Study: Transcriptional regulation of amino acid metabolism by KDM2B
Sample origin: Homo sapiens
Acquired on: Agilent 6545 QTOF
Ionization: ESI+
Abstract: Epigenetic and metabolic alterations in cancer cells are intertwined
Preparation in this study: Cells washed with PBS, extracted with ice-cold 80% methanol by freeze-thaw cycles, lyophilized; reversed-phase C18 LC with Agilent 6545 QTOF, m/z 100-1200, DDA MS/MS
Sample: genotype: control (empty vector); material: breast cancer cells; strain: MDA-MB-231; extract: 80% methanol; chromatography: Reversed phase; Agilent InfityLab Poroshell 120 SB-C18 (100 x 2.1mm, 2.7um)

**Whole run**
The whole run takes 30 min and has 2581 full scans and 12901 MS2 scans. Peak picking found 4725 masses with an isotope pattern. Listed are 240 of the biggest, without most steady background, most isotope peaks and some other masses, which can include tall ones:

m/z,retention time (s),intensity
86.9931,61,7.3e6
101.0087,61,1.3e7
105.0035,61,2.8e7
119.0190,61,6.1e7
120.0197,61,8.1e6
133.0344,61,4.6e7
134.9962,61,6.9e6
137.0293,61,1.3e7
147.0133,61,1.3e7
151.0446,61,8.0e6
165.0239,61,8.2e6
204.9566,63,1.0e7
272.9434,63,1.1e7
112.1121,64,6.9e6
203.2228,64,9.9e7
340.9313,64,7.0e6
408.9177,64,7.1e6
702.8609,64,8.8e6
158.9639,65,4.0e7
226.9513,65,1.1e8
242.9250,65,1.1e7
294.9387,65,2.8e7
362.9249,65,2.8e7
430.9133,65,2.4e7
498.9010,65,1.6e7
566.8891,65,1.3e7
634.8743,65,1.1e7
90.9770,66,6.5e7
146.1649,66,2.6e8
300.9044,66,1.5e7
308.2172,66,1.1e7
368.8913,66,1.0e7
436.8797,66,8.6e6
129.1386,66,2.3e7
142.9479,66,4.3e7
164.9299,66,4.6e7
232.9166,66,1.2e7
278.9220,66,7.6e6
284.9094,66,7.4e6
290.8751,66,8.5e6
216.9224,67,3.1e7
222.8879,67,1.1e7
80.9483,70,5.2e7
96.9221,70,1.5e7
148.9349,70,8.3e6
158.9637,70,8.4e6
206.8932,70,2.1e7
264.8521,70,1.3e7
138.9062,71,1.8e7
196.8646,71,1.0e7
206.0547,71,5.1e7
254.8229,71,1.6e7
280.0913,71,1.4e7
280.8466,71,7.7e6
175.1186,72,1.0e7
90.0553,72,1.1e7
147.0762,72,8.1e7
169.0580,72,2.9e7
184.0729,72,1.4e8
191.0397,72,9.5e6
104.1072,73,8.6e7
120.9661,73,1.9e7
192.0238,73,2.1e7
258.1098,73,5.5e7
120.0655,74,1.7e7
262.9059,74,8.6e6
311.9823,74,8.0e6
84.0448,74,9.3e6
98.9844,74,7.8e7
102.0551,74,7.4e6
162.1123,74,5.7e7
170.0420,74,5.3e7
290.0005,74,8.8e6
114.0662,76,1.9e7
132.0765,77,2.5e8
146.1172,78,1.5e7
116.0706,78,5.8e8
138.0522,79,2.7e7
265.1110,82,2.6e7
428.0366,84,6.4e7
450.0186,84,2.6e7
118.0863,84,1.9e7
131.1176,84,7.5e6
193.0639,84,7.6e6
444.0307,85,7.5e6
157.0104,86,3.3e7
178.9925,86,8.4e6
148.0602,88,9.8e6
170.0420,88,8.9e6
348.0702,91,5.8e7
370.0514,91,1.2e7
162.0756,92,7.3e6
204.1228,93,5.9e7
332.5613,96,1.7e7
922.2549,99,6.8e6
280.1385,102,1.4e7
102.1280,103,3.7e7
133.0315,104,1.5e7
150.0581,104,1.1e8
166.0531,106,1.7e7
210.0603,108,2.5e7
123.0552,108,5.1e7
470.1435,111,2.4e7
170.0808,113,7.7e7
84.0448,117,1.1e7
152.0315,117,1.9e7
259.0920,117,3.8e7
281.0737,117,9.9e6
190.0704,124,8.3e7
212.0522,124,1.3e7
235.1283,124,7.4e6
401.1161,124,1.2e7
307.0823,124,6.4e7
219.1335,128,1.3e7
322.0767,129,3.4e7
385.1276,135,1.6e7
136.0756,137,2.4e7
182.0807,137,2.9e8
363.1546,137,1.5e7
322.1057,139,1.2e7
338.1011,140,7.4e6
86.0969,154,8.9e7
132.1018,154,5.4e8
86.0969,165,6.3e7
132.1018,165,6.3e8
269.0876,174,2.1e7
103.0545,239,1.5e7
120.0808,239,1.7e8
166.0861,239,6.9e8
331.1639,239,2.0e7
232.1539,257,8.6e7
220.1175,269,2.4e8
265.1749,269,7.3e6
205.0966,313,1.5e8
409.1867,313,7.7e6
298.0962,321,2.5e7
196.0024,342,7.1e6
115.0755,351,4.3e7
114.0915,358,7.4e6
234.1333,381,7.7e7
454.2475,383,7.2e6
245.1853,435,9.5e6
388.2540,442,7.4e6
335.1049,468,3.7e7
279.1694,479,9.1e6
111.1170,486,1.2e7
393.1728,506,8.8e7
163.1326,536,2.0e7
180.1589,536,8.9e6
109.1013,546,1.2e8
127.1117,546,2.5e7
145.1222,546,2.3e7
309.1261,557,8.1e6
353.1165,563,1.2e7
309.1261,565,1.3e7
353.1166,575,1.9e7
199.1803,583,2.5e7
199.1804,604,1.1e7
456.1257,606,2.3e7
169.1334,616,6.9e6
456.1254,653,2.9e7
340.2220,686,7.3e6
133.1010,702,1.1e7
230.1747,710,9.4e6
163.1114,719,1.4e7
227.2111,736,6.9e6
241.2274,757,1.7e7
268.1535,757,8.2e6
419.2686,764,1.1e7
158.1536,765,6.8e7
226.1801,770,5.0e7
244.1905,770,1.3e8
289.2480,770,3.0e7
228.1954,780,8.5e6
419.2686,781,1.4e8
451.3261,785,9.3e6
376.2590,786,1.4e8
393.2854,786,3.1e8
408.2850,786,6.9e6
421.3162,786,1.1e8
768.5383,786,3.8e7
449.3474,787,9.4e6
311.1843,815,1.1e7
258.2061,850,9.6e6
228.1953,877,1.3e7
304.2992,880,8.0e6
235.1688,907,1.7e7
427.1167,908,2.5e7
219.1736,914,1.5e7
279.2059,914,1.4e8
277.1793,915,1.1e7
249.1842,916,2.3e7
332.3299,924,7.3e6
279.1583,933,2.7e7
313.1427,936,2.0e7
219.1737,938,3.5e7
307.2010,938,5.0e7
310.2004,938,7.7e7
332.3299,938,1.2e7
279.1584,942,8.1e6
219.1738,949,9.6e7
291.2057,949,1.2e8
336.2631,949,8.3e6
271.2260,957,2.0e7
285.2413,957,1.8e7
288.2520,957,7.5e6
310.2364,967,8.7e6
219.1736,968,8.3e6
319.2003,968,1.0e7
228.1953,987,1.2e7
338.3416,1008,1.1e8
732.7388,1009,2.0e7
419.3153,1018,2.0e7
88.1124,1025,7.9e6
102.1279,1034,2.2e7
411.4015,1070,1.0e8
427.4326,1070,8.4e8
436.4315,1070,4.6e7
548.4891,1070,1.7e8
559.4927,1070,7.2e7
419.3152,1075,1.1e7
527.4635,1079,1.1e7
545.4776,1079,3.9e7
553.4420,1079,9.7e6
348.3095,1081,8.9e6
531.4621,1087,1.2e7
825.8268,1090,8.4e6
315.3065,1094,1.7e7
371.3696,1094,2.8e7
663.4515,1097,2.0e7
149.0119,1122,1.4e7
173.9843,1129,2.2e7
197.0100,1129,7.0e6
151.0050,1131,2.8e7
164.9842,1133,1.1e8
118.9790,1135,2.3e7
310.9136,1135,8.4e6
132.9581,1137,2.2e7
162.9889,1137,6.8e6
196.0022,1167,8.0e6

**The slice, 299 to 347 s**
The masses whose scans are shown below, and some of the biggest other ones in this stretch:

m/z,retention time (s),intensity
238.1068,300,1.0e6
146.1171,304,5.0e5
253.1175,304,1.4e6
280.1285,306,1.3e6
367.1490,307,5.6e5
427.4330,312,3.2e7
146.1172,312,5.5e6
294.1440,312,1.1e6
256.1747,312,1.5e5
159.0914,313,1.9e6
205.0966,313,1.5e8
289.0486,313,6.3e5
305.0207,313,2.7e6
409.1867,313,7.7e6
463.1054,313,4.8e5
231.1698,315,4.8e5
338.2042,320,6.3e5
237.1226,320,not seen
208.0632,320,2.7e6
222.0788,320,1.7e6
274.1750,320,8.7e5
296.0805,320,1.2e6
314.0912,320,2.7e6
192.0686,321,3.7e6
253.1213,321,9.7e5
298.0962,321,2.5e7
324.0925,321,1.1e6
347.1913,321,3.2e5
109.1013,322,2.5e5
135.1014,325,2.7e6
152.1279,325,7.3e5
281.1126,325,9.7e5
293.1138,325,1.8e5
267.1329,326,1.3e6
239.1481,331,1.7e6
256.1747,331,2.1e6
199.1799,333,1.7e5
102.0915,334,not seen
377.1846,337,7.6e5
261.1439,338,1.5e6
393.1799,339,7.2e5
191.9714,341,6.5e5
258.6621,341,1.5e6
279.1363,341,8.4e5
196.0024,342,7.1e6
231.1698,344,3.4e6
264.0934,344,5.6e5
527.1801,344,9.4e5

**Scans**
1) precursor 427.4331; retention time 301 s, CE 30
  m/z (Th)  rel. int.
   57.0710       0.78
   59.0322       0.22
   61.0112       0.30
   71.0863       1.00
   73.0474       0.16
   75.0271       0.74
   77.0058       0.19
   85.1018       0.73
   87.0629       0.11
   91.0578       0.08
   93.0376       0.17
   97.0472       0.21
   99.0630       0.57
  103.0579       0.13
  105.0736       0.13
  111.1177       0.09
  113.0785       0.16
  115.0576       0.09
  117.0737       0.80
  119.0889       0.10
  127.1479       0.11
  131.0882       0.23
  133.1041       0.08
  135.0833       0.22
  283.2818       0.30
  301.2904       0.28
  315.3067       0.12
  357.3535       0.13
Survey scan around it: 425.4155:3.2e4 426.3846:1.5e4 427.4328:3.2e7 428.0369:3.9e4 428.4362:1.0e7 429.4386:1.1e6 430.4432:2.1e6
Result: Low-mass fragments fit 111.1177 C8H15+, 85.1018 C6H13+, 71.0863 C5H11+.

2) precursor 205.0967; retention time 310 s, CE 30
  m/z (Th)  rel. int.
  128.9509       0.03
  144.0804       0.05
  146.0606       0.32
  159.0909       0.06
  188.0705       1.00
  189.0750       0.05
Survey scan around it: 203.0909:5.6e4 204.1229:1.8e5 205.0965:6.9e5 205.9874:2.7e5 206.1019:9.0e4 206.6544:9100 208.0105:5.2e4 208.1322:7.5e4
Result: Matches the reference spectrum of Tryptophan. Formula C11H12N2O2, ion [M+H]+, structure NC(Cc1c[nH]c2ccccc12)C(=O)O. The spectrum does not separate it from O=C(O)CNCc1c[nH]c2ccccc12.
Peaks:
- 188.0705 C11H10NO2+ (NH3 lost)
- 146.0606 C9H8NO+ (C2H5NO lost)
- 144.0804 C10H10N+ (CH3NO2 lost)

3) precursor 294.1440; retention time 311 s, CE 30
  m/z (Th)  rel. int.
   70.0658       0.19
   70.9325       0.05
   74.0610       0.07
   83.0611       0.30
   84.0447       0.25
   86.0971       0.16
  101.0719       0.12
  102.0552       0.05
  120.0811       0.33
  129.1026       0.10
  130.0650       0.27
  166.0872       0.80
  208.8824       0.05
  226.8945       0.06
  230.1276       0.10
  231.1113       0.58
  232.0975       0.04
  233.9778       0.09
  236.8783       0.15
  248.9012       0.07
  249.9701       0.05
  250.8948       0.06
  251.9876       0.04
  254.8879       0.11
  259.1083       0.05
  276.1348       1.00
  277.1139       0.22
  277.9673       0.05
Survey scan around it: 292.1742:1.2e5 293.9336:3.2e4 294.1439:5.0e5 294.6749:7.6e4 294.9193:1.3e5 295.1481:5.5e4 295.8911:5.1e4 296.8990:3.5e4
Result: Ion C14H20N3O4+, likely [M+H]+ of C14H19N3O4; structure open. Class: Carboxylic acids and derivatives.
Possible structures for C14H19N3O4 [M+H]+ (probability):
- 49% Gln-Phe, NC(=O)CCC(N)C(=O)NC(Cc1ccccc1)C(=O)O
- 51% something else
Peaks:
- 276.1348 C14H18N3O3+ (H2O lost)
- 259.1083 C14H15N2O3+ (H2O + NH3 lost)
- 232.0975 C13H14NO3+ (CH6N2O lost)
- 166.0872 C9H12NO2+ (C5H8N2O2 lost)
- 130.0650 C9H8N+ (C5H12N2O4 lost)
- 129.1026 C6H13N2O+ (C8H7NO3 lost)
- 120.0811 C8H10N+ (C6H10N2O4 lost)
- 102.0552 C4H8NO2+ (C10H12N2O2 lost)
- 101.0719 C4H9N2O+ (C10H11NO3 lost)
- 86.0971 C5H12N+
- 84.0447 C4H6NO+
- 83.0611 C4H7N2+
- 74.0610 C3H8NO+
- 70.0658 C4H8N+

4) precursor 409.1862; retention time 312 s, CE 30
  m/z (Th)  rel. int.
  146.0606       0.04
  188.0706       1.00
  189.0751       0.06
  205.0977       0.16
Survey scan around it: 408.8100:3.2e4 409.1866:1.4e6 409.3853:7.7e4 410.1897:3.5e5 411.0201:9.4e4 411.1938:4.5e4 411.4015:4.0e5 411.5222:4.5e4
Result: Appears at about the same time as scan 2, and the two masses fit one molecule, C11H12N2O2, as [M+H]+ there and [2M+H]+ here. So this ion is probably C22H25N4O4+.
Peaks:
- 205.0977 C11H13N2O2+
- 188.0706 C11H10NO2+
- 146.0606 C9H8NO+

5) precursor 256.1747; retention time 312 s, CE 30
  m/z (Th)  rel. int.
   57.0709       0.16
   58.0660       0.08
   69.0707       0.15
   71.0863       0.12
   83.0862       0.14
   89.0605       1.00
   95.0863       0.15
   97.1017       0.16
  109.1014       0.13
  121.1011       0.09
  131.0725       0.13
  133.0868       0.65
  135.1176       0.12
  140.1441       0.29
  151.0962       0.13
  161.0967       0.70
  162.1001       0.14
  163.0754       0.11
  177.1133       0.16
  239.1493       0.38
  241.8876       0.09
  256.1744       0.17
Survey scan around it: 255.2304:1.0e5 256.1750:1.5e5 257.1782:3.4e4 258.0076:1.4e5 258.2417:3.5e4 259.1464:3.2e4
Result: The ion is C10H26NO6+. Class: Organooxygen compounds.
Peaks:
- 256.1744 precursor
- 239.1493 C10H23O6+ (NH3 lost)
- 177.1133 C8H17O4+
- 151.0962 C6H15O4+ (C4H11NO2 lost)
- 133.0868 C6H13O3+
- 121.1011 C9H13+
- 109.1014 C8H13+
- 97.1017 C7H13+
- 95.0863 C7H11+
- 89.0605 C4H9O2+
- 83.0862 C6H11+
- 71.0863 C5H11+
- 69.0707 C5H9+
- 57.0709 C4H9+

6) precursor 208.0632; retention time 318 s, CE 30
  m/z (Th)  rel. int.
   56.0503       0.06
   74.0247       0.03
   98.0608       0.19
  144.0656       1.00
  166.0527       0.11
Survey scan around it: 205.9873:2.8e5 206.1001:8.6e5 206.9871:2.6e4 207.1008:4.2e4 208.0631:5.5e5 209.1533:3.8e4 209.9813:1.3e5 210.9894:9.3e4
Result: The ion is C7H14NO4S+. Class: Carboxylic acids and derivatives.
Peaks:
- 144.0656 C6H10NO3+ (CH4OS lost)
- 98.0608 C5H8NO+ (C2H6O3S lost)
- 56.0503 C3H6N+ (C4H8O4S lost)

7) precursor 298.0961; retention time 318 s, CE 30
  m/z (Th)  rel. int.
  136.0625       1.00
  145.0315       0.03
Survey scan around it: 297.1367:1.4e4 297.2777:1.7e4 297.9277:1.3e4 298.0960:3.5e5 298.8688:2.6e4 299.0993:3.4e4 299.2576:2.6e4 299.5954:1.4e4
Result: C11H15N5O3S, seen as [M+H]+. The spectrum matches 5'-methylthioadenosine, c1nc(N)c2ncn(C3OC(CSC)C(O)C3O)c2n1 (MSI level 2).
Peaks:
- 145.0315 C6H9O2S+ (C5H7N5O lost)
- 136.0625 C5H6N5+ protonated adenine

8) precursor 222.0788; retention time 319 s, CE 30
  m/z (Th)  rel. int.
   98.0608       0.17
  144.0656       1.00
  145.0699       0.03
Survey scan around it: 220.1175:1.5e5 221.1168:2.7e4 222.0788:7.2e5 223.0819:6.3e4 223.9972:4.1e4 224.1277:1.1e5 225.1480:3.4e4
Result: The ion is C8H16NO4S+.
Peaks:
- 144.0656 C6H10NO3+ (C2H6OS lost)
- 98.0608 C5H8NO+ (C3H8O3S lost)

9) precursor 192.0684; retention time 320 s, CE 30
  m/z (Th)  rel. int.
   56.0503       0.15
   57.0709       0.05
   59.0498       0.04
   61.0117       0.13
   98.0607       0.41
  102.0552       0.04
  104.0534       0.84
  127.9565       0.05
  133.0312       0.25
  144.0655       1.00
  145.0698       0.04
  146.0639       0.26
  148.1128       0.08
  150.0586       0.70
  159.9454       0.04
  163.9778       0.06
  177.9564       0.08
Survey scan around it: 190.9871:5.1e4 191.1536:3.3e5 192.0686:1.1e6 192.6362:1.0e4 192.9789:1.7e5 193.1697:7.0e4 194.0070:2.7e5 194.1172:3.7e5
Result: Neutral formula C7H13NO3S ([M+H]+); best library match N-acetyl-dl-methionine, SMILES S(C)CCC(NC(C)=O)C(=O)O. The spectrum does not separate it from CCCC(=O)NC(CS)C(=O)O. Compound class: Organic acids and derivatives > Carboxylic acids and derivatives.
Peaks:
- 150.0586 C5H12NO2S+ (C2H2O lost)
- 146.0639 C6H12NOS+ (CH2O2 lost)
- 144.0655 C6H10NO3+ (CH4S lost)
- 104.0534 C4H10NS+ (C3H4O3 lost)
- 102.0552 C4H8NO2+ (C3H6OS lost)
- 98.0607 C5H8NO+ (C2H6O2S lost)
- 61.0117 C2H5S+ (C5H9NO3 lost)
- 56.0503 C3H6N+ (C4H8O3S lost)

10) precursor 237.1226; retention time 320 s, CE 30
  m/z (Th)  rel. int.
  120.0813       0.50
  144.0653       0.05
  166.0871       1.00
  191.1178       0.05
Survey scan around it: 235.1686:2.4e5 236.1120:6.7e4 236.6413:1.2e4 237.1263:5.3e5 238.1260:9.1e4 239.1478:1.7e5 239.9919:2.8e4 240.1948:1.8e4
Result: Ion C12H17N2O3+, likely [M+H]+ of C12H16N2O3; structure open. Class: Carboxylic acids and derivatives.
Possible structures for C12H16N2O3 [M+H]+ (probability):
- 30% Ala-phe, CC(N)C(=O)NC(Cc1ccccc1)C(=O)O
- 70% something else
Peaks:
- 191.1178 C11H15N2O+ (CH2O2 lost)
- 166.0871 C9H12NO2+ (C3H5NO lost)
- 144.0653 C6H10NO3+ (C6H7N lost)
- 120.0813 C8H10N+ (C4H7NO3 lost)

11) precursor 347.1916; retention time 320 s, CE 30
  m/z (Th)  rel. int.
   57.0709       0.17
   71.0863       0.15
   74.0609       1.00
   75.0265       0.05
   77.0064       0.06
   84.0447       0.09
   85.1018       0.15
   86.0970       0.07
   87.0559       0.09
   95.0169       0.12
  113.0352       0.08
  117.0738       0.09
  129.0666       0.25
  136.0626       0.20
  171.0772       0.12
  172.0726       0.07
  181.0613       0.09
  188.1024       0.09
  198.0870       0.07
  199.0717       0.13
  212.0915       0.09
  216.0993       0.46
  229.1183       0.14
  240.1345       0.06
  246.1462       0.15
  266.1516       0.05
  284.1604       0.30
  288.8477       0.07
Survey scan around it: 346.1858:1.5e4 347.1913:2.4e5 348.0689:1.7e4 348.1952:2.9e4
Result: Ion C14H27N4O6+, likely [M+H]+ of C14H26N4O6; structure open.
Peaks:
- 266.1516 C13H20N3O3+
- 246.1462 C10H20N3O4+ (C4H7NO2 lost)
- 240.1345 C11H18N3O3+ (C3H9NO3 lost)
- 229.1183 C10H17N2O4+ (C4H10N2O2 lost)
- 216.0993 C8H14N3O4+ (C6H13NO2 lost)
- 199.0717 C8H11N2O4+ (C6H16N2O2 lost)
- 181.0613 C8H9N2O3+
- 172.0726 C6H10N3O3+ (C8H17NO3 lost)
- 171.0772 C7H11N2O3+ (C7H16N2O3 lost)
- 129.0666 C5H9N2O2+
- 113.0352 C4H5N2O2+
- 87.0559 C3H7N2O+
- 86.0970 C5H12N+
- 85.1018 C6H13+
- 84.0447 C4H6NO+
- 74.0609 C3H8NO+
- 71.0863 C5H11+
- 57.0709 C4H9+

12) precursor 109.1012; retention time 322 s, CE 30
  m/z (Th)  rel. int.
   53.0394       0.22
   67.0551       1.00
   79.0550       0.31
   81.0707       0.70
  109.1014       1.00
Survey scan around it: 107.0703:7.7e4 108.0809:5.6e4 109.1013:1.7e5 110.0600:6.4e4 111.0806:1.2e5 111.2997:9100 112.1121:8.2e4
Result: The ion is C8H13+. Possibly formed in the source.
Peaks:
- 109.1014 precursor
- 81.0707 C6H9+ (C2H4 lost)
- 79.0550 C6H7+ (C2H6 lost)
- 67.0551 C5H7+ (C3H6 lost)
- 53.0394 C4H5+ (C4H8 lost)

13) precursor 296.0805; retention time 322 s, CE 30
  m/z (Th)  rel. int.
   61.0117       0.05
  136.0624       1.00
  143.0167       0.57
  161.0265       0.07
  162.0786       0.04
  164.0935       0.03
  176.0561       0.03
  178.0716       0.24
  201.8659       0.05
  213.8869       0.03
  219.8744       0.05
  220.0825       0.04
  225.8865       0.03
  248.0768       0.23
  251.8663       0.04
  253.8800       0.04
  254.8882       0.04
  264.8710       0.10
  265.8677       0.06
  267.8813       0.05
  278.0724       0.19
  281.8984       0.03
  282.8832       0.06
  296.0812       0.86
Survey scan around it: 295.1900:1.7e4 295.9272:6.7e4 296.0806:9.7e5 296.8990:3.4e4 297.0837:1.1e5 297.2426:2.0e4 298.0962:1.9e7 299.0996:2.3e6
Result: The ion is C11H14N5O3S+. This ion alone may not settle the call.
Peaks:
- 296.0812 precursor
- 278.0724 C11H12N5O2S+ (H2O lost)
- 162.0786 C7H8N5+ (C4H6O3S lost)
- 161.0265 C6H9O3S+ (C5H5N5 lost)
- 143.0167 C6H7O2S+ (C5H7N5O lost)
- 136.0624 C5H6N5+ (C6H8O3S lost)
- 61.0117 C2H5S+

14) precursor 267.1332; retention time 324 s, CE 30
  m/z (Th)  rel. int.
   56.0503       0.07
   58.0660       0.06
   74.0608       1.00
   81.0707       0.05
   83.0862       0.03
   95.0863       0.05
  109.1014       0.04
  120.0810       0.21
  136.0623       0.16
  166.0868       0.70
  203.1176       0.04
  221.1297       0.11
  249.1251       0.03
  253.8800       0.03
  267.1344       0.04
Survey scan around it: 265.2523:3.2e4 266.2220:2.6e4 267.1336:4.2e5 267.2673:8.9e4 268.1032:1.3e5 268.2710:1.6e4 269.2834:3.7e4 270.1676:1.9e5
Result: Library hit: H-Thr-Phe-OH; C13H18N2O4; [M+H]+; CC(O)C(N)C(=O)NC(Cc1ccccc1)C(=O)O. Compound class: Organic acids and derivatives > Carboxylic acids and derivatives.
Peaks:
- 267.1344 precursor
- 249.1251 C13H17N2O3+ (H2O lost)
- 221.1297 C12H17N2O2+ (CH2O2 lost)
- 166.0868 C9H12NO2+ from *NC(Cc1ccccc1)C(=O)O
- 120.0810 C8H10N+ phenylalanine immonium
- 74.0608 C3H8NO+ (C10H11NO3 lost)
- 58.0660 C3H8N+
- 56.0503 C3H6N+

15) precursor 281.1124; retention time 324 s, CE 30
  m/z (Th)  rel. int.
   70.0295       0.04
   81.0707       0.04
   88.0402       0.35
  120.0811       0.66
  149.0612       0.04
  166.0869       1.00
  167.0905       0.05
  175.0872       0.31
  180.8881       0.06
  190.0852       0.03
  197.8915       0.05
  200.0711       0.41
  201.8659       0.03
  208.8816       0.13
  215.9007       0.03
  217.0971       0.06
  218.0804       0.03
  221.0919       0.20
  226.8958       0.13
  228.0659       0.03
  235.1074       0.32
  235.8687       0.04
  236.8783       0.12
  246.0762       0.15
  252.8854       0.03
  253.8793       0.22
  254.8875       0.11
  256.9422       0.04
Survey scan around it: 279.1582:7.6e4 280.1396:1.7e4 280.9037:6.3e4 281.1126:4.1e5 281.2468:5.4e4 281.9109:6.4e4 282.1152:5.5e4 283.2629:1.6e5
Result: [M+H]+ of C13H16N2O5: Asp-Phe, NC(CC(=O)O)C(=O)NC(Cc1ccccc1)C(=O)O, or an isomer much like it. Class: Carboxylic acids and derivatives.
Peaks:
- 246.0762 C13H12NO4+ (H2O + NH3 lost)
- 221.0919 C11H13N2O3+ (C2H4O2 lost)
- 217.0971 C12H13N2O2+ (CH2O2 + H2O lost)
- 200.0711 C12H10NO2+
- 175.0872 C10H11N2O+ (C3H6O4 lost)
- 166.0869 C9H12NO2+ (C4H5NO3 lost)
- 149.0612 C9H9O2+ (C4H8N2O3 lost)
- 120.0811 C8H10N+ (C5H7NO5 lost)
- 88.0402 C3H6NO2+ (C10H11NO3 lost)

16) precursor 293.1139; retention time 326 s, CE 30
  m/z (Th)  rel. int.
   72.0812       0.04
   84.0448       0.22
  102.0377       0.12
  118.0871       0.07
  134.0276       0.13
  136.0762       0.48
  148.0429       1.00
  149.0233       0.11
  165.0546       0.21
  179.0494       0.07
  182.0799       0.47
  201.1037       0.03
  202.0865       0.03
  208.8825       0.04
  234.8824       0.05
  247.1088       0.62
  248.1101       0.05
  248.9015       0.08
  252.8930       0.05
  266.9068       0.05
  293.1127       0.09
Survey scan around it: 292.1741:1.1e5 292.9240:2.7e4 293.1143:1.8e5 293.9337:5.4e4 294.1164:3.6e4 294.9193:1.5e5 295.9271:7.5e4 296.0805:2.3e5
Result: Low-mass fragments fit 136.0762 C8H10NO+, 118.0871 C5H12NO2+, 84.0448 C4H6NO+. Possible markers: 136.0762 (tyrosine immonium), 84.0448 (glutamate or glutamine fragment).

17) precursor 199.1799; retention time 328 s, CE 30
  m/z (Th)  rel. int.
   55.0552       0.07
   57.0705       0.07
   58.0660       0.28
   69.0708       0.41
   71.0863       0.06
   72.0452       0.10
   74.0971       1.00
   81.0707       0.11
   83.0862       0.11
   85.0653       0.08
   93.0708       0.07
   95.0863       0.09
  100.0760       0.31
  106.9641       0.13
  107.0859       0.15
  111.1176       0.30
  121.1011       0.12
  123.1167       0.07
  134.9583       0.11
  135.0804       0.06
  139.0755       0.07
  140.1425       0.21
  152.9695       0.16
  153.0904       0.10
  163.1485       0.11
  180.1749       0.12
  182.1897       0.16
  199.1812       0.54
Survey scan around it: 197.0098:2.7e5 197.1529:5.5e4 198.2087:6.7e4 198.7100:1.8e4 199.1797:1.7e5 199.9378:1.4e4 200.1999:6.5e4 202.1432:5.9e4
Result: Ion C11H23N2O+, likely [M+H]+ of C11H22N2O; structure open.
Possible structures for C11H22N2O [M+H]+ (probability):
- 16% 3-cyclohexyl-1,1-diethylurea, CCN(CC)C(=O)NC1CCCCC1
- 84% something else
Peaks:
- 199.1812 precursor
- 123.1167 C9H15+ (C2H8N2O lost)
- 121.1011 C9H13+
- 111.1176 C8H15+ (C3H8N2O lost)
- 107.0859 C8H11+
- 100.0760 C5H10NO+ (C6H13N lost)
- 95.0863 C7H11+ (C4H12N2O lost)
- 93.0708 C7H9+
- 85.0653 C5H9O+ (C6H14N2 lost)
- 83.0862 C6H11+ (C5H12N2O lost)
- 81.0707 C6H9+ (C5H14N2O lost)
- 74.0971 C4H12N+ (C7H11NO lost)
- 72.0452 C3H6NO+ (C8H17N lost)
- 71.0863 C5H11+ (C6H12N2O lost)
- 69.0708 C5H9+ (C6H14N2O lost)
- 58.0660 C3H8N+ (C8H15NO lost)
- 57.0705 C4H9+ (C7H14N2O lost)
- 55.0552 C4H7+ (C7H16N2O lost)

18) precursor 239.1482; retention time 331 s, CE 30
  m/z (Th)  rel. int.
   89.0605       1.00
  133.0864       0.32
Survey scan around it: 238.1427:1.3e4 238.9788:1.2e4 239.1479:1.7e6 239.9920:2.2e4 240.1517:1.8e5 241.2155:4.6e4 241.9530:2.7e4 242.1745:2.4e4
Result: The ion is C10H23O6+. Class: Organooxygen compounds.
Peaks:
- 133.0864 C6H13O3+ (C4H10O3 lost)
- 89.0605 C4H9O2+ (C6H14O4 lost)

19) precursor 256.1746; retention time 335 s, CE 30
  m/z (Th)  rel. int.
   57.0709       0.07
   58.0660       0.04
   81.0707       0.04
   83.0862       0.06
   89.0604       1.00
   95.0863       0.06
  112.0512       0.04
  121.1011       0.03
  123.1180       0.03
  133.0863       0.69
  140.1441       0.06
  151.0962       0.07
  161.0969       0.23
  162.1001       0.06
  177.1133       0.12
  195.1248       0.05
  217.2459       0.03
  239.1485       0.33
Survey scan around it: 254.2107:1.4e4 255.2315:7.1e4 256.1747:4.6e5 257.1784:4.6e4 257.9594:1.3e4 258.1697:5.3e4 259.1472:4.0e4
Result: [M+NH4]+ of C10H22O6; best candidate, uncertain: pentaethylene glycol, OCCOCCOCCOCCOCCO. Class: Organooxygen compounds.
Possible structures for C10H22O6 [M+NH4]+ (probability):
- 66% pentaethylene glycol, OCCOCCOCCOCCOCCO
- 34% something else
Peaks:
- 177.1133 C8H17O4+
- 151.0962 C6H15O4+ (C4H11NO2 lost)
- 133.0863 C6H13O3+
- 95.0863 C7H11+
- 89.0604 C4H9O2+
- 83.0862 C6H11+
- 81.0707 C6H9+
- 57.0709 C4H9+

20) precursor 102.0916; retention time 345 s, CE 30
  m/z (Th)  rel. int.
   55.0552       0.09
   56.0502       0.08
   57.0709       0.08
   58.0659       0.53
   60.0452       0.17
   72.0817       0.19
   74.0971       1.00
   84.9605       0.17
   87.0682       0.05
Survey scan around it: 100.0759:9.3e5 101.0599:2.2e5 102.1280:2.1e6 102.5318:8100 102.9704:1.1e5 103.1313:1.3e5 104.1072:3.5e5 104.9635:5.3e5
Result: Best ion formula, uncertain: C5H12NO+.
Peaks:
- 74.0971 C4H12N+ (CO lost)
- 72.0817 C4H10N+ (CH2O lost)
- 60.0452 C2H6NO+ (C3H6 lost)
- 58.0659 C3H8N+ (C2H4O lost)
- 57.0709 C4H9+ (CH3NO lost)
- 56.0502 C3H6N+ (C2H6O lost)
- 55.0552 C4H7+ (CH5NO lost)

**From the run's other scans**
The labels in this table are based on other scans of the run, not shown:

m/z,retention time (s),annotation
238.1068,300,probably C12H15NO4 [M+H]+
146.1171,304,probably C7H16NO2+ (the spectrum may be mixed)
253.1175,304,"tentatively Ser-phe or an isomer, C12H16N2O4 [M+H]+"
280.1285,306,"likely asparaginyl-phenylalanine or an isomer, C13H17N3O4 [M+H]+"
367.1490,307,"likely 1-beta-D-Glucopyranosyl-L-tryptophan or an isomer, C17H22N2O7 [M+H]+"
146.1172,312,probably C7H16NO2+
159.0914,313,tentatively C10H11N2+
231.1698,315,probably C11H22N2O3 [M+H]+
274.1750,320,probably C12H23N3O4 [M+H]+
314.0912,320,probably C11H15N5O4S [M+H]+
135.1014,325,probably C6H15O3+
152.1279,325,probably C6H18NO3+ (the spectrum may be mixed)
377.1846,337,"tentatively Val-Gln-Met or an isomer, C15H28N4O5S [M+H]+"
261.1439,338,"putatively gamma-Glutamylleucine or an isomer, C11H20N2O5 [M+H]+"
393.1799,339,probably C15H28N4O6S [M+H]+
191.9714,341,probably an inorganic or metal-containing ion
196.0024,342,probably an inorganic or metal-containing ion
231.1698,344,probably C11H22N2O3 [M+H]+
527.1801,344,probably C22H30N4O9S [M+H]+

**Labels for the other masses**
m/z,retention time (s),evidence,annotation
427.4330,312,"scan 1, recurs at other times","unknown (perhaps background, or a peak's tail)"
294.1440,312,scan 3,probably C14H19N3O4 [M+H]+
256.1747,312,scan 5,C10H26NO6+
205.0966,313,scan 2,"putatively Tryptophan or an isomer, C11H12N2O2 [M+H]+"
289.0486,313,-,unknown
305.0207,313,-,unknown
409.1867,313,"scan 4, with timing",probably [2M+H]+ of the molecule that gives 205.0966 (putatively Tryptophan or an isomer)
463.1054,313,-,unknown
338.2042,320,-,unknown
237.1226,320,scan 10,"probably C12H16N2O3 [M+H]+ (not in the survey scan, so doubtful)"
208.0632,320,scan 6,C7H14NO4S+
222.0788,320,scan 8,C8H16NO4S+
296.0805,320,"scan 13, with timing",probably [M+H-H2O]+ of the molecule that gives 314.0912 (C11H15N5O4S)
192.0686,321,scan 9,"putatively N-acetyl-dl-methionine or an isomer, C7H13NO3S [M+H]+"
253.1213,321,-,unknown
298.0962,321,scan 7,"putatively 5'-methylthioadenosine, C11H15N5O3S [M+H]+"
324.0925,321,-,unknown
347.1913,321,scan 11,probably C14H26N4O6 [M+H]+
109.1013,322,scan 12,C8H13+
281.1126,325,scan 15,"Asp-Phe or an isomer, C13H16N2O5 [M+H]+"
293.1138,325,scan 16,unknown
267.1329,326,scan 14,"putatively H-Thr-Phe-OH, C13H18N2O4 [M+H]+"
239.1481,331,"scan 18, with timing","probably [M+H]+ of the molecule that gives 256.1747 (tentatively pentaethylene glycol), usually a lab contaminant"
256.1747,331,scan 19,"tentatively pentaethylene glycol, C10H22O6 [M+NH4]+, usually a lab contaminant"
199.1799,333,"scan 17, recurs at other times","probably C11H22N2O [M+H]+ (perhaps background, or a peak's tail)"
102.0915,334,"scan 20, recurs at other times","tentatively C5H12NO+ (not in the survey scan, so doubtful) (perhaps background, or a peak's tail)"
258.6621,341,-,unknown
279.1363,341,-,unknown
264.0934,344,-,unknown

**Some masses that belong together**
- At 313 s, 2 masses probably come from one molecule, putatively Tryptophan or an isomer (C11H12N2O2): 205.0966 [M+H]+ and 409.1867 [2M+H]+.
- At 320 s, 2 masses probably come from one molecule, C11H15N5O4S: 314.0912 [M+H]+ and 296.0805 [M+H-H2O]+.
- At 331 s, 2 masses probably come from one molecule, tentatively pentaethylene glycol (C10H22O6), usually a lab contaminant: 256.1747 [M+NH4]+ and 239.1481 [M+H]+.